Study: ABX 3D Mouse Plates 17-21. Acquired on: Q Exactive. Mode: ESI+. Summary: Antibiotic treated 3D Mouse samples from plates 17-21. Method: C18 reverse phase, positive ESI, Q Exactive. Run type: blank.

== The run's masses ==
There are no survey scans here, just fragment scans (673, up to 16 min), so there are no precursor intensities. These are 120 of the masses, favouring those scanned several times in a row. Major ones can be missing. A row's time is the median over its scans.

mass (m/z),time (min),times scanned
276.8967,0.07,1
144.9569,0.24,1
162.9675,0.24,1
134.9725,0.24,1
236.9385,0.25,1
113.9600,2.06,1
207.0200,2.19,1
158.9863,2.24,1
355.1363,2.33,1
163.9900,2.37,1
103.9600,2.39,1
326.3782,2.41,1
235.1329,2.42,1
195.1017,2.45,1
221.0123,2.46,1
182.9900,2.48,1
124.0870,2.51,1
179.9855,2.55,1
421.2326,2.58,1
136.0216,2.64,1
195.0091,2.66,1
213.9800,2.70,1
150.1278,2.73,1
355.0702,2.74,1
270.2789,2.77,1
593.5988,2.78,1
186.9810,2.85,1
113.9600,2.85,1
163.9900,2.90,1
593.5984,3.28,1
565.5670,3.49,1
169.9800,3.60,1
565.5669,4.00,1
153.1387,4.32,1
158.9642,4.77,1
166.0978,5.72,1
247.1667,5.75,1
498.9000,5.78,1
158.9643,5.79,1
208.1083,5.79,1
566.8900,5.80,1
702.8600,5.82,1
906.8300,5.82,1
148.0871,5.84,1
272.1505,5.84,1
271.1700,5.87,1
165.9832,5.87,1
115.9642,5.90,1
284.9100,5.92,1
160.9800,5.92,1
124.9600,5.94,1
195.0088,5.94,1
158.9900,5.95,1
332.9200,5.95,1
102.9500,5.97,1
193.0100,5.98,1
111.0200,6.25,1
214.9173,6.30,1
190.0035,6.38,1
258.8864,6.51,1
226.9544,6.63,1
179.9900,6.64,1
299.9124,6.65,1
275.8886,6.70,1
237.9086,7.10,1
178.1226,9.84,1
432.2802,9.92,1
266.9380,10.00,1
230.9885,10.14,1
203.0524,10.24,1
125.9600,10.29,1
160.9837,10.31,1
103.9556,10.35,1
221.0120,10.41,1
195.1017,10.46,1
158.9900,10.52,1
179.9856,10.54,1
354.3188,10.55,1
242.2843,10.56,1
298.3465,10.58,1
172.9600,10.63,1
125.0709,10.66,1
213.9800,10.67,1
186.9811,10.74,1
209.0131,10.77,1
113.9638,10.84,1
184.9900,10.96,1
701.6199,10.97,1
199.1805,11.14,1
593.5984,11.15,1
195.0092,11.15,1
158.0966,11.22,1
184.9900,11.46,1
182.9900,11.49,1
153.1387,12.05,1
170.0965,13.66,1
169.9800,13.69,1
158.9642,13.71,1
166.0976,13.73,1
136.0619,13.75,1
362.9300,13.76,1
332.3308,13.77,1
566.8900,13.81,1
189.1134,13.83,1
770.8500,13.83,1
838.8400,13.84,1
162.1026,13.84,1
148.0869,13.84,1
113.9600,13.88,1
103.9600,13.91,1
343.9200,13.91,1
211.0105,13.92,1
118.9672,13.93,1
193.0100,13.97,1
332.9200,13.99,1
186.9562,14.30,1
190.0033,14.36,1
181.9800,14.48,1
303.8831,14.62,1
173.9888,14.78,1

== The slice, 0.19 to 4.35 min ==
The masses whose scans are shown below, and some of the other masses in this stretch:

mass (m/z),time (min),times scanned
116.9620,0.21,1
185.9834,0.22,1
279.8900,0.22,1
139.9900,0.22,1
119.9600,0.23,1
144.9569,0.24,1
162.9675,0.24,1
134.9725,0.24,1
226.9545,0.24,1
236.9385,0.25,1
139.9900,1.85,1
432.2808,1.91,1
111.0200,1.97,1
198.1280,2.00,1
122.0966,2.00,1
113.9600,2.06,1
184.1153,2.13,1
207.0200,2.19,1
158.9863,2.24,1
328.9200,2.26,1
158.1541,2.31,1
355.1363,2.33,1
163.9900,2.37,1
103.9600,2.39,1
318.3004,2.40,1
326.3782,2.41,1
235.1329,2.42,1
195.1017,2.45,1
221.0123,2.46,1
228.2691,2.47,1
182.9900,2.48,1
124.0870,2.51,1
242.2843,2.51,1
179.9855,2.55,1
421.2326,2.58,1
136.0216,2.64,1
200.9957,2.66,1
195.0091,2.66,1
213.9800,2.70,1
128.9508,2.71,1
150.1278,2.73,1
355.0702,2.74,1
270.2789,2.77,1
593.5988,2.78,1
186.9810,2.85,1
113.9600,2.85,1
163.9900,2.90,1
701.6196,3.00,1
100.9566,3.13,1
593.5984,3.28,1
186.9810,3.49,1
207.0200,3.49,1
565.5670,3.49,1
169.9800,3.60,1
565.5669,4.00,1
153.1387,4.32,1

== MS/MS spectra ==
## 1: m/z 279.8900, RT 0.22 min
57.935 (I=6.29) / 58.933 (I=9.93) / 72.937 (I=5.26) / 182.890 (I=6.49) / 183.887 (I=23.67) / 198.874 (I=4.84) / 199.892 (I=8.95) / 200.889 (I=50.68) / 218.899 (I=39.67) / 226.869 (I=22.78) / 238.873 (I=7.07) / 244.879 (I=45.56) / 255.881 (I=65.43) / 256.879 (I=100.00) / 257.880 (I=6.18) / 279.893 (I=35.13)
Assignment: Likely inorganic or metal-containing ion.

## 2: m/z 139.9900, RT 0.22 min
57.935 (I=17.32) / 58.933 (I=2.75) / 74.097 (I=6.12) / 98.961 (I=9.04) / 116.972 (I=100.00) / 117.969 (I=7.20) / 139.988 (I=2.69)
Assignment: Likely inorganic or metal-containing ion.

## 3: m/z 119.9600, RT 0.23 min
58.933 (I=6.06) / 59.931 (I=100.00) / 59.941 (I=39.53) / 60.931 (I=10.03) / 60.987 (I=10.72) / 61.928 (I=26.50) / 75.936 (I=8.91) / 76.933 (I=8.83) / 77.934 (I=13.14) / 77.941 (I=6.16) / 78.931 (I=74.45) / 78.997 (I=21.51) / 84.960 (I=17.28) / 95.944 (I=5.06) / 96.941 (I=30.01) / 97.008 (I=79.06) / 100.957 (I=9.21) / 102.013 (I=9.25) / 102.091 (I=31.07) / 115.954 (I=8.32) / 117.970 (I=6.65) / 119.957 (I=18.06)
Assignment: Likely inorganic or metal-containing ion.

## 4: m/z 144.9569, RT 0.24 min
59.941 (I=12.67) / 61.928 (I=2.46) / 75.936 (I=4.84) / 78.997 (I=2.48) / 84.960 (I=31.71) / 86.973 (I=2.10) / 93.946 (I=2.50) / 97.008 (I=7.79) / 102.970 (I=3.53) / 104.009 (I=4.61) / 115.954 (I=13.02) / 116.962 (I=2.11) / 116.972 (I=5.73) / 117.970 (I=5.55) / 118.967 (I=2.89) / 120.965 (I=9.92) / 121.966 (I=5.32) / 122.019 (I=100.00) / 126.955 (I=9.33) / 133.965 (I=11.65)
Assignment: Likely inorganic or metal-containing ion.

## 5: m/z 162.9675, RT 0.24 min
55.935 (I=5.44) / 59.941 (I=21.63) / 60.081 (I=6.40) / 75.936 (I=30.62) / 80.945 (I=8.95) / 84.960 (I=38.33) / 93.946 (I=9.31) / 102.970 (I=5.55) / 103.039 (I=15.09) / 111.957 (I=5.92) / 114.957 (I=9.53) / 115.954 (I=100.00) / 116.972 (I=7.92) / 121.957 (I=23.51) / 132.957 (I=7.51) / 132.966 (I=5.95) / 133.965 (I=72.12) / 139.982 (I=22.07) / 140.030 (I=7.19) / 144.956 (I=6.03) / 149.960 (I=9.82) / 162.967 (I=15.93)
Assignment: Likely inorganic or metal-containing ion.

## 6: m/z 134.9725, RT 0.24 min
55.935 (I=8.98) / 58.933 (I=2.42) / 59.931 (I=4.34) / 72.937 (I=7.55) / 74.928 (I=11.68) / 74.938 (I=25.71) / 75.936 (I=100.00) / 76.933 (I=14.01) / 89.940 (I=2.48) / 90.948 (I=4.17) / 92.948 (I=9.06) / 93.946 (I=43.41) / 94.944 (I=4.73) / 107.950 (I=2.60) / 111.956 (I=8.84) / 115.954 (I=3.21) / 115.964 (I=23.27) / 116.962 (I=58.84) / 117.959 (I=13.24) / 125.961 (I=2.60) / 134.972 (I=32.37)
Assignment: Likely inorganic or metal-containing ion.

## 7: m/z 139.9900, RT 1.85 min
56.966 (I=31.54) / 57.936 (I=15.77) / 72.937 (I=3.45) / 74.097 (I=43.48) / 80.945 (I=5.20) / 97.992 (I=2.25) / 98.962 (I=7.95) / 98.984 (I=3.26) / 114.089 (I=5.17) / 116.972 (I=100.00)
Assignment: Likely inorganic or metal-containing ion.

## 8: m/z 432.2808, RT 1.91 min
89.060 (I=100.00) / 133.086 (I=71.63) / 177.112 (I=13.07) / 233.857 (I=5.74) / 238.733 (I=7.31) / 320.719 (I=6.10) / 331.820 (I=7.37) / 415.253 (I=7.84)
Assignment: [M+NH4]+ of C18H38O10; best candidate, uncertain: Nonaethylene glycol, OCCOCCOCCOCCOCCOCCOCCOCCOCCO.
Possible structures for C18H38O10 [M+NH4]+ (probability):
  0.52 Nonaethylene glycol, OCCOCCOCCOCCOCCOCCOCCOCCOCCO
  0.48 not listed
Assigned peaks:
  89.060: C4H9O2+
  133.086: C6H13O3+
  177.112: C8H17O4+
  415.253: C18H39O10+ (NH3 lost)

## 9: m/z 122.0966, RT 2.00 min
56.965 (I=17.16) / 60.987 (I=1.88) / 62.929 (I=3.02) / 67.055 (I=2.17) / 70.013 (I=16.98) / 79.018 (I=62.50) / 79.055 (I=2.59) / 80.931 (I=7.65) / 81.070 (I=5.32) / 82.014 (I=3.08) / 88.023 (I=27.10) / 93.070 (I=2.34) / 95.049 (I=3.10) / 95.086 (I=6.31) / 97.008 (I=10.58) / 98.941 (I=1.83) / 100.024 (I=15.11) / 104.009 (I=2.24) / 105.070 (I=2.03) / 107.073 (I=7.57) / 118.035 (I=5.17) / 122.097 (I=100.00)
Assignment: Ion formula C8H12N+; adduct and structure open. A better scan would help confirm this.

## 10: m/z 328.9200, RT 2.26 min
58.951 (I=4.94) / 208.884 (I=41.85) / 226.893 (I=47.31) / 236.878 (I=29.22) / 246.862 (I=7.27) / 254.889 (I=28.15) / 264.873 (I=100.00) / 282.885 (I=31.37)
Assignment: Likely inorganic or metal-containing ion.

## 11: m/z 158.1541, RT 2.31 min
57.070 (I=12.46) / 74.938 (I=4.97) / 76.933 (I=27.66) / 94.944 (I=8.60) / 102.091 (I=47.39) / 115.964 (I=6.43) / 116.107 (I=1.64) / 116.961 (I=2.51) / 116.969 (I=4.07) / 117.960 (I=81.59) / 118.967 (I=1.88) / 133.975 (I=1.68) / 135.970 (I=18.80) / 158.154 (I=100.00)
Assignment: Tentative composition C9H20NO+.

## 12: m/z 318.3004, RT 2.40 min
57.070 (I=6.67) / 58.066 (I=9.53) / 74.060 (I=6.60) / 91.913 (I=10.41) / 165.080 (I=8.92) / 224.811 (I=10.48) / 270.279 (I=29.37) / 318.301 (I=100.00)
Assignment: Ion formula C18H40NO3+; adduct and structure open.
Assigned peaks:
  57.070: C4H9+
  58.066: C3H8N+
  74.060: C3H8NO+
  270.279: C17H36NO+ (CH4O2 lost)
  318.301: C18H40NO3+ precursor

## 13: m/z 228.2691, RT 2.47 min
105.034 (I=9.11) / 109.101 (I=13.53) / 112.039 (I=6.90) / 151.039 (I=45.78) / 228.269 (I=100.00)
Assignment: Tentative composition C15H34N+.

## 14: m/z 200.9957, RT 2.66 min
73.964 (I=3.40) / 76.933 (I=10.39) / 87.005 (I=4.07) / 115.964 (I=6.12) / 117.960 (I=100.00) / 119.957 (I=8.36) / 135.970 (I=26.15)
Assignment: Likely inorganic or metal-containing ion.

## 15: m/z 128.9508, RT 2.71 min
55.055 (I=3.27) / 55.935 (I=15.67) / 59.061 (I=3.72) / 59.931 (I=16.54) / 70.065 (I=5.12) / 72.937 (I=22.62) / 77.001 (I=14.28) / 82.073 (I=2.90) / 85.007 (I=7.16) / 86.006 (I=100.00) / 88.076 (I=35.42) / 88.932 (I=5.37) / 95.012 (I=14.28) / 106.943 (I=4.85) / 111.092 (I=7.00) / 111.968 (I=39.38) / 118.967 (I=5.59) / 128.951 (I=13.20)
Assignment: Likely inorganic or metal-containing ion. A better scan would help confirm this.

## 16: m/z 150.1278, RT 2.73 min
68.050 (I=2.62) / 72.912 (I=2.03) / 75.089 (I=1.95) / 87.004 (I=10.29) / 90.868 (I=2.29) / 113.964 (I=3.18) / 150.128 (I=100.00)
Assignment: Tentative composition C10H16N+.

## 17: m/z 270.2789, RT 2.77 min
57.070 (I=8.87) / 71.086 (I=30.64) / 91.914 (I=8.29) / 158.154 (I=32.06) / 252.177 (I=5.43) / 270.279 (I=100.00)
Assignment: Ion C17H36NO+, likely [M+H]+ of C17H35NO; structure open.
Assigned peaks:
  57.070: C4H9+
  71.086: C5H11+ (C12H25NO lost)
  158.154: C9H20NO+ (C8H16 lost)
  270.279: C17H36NO+ precursor

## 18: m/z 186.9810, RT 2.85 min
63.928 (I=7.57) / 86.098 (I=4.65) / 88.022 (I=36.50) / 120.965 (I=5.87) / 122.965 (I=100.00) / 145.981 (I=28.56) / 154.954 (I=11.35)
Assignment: Likely inorganic or metal-containing ion.

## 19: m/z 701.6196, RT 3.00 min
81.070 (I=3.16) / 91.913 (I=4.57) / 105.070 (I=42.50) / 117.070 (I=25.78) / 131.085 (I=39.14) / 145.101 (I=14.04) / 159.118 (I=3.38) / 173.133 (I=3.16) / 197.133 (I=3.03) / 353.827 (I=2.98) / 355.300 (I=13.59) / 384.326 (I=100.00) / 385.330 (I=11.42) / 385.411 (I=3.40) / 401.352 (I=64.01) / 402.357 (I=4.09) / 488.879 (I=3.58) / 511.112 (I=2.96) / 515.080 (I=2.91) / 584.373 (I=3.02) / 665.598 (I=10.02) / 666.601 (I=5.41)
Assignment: Tentative composition C44H81N2O4+.
Possible structures for C44H80N2O4 [M+H]+ (probability):
  0.36 CCCCCCC(O)CCCCCCCCCCC(=O)NCc1cccc(CNC(=O)CCCCCCCCCCC(O)CCCCCC)c1
  0.64 not listed
Assigned peaks:
  105.070: C8H9+
  117.070: C9H9+
  131.085: C10H11+
  145.101: C11H13+
  355.300: C25H39O+
  384.326: C26H42NO+
  401.352: C26H45N2O+
  665.598: C44H77N2O2+ (2 H2O lost)

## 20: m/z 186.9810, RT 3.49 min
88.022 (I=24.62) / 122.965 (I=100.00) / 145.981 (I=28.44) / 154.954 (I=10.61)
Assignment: Likely inorganic or metal-containing ion.

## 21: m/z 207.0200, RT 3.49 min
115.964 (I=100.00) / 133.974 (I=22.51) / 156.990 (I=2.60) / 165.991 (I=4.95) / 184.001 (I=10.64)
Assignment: Likely inorganic or metal-containing ion. A better scan would help confirm this.

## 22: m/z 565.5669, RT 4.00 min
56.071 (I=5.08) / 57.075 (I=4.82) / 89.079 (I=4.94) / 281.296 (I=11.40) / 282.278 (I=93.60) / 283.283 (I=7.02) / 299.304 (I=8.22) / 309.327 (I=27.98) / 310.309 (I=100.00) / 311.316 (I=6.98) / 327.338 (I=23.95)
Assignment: Ion C36H73N2O2+, likely [M+H]+ of C36H72N2O2; structure open. Likely class: Fatty Acyls.
Possible structures for C36H72N2O2 [M+H]+ (probability):
  0.55 N-[2-(hexadecanoylamino)ethyl]octadecanamide, CCCCCCCCCCCCCCCCCC(=O)NCCNC(=O)CCCCCCCCCCCCCCC
  0.45 not listed
Assigned peaks:
  281.296: C18H37N2+
  282.278: C18H36NO+
  299.304: C18H39N2O+
  309.327: C20H41N2+
  327.338: C20H43N2O+

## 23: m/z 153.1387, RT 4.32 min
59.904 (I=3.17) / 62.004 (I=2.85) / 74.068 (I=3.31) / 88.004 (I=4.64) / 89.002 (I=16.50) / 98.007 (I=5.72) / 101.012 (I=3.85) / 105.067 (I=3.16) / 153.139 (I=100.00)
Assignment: Tentative composition C9H17N2+. This ion alone may not settle the call.

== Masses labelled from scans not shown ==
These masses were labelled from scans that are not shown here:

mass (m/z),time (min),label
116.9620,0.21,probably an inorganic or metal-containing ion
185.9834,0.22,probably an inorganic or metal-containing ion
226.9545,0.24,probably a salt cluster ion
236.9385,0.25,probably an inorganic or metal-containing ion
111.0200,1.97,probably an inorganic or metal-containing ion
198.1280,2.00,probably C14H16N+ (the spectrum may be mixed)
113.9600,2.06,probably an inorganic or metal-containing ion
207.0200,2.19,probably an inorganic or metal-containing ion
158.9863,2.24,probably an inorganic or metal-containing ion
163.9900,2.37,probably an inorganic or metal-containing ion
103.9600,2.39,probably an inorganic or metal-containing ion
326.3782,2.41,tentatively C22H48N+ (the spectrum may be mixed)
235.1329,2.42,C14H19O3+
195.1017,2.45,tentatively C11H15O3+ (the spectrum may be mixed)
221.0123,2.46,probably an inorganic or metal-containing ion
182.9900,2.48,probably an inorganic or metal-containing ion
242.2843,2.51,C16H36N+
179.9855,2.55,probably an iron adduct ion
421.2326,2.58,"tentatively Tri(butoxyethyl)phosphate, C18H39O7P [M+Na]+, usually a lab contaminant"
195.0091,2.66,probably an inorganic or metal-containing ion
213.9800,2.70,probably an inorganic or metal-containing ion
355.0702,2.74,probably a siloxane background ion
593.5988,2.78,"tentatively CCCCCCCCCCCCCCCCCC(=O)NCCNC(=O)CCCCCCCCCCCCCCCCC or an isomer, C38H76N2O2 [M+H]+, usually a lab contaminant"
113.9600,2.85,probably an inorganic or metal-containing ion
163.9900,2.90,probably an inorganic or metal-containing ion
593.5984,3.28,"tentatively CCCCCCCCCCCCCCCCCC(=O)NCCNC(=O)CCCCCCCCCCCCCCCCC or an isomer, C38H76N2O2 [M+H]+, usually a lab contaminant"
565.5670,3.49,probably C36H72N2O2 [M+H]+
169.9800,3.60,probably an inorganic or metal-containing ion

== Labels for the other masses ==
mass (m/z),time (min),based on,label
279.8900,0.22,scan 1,probably an inorganic or metal-containing ion
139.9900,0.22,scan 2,probably an inorganic or metal-containing ion
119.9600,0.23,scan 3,probably an inorganic or metal-containing ion
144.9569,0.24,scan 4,probably an inorganic or metal-containing ion
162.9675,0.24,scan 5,probably an inorganic or metal-containing ion
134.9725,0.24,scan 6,probably an inorganic or metal-containing ion
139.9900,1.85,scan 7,probably an inorganic or metal-containing ion
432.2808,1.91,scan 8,"tentatively Nonaethylene glycol, C18H38O10 [M+NH4]+, usually a lab contaminant"
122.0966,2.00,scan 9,probably C8H12N+
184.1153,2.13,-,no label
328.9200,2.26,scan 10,probably an inorganic or metal-containing ion
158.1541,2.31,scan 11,tentatively C9H20NO+
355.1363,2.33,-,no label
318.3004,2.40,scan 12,C18H40NO3+
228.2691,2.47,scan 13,tentatively C15H34N+
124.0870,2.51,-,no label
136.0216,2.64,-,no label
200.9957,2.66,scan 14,probably an inorganic or metal-containing ion
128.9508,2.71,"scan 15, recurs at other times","probably an inorganic or metal-containing ion (perhaps background, or a peak's tail)"
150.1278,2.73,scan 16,tentatively C10H16N+
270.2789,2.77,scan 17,probably C17H35NO [M+H]+
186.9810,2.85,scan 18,probably an inorganic or metal-containing ion
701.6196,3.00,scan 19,tentatively C44H81N2O4+
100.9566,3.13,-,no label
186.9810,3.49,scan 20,probably an inorganic or metal-containing ion
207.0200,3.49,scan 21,probably an inorganic or metal-containing ion
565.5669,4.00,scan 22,probably C36H72N2O2 [M+H]+
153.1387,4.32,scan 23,tentatively C9H17N2+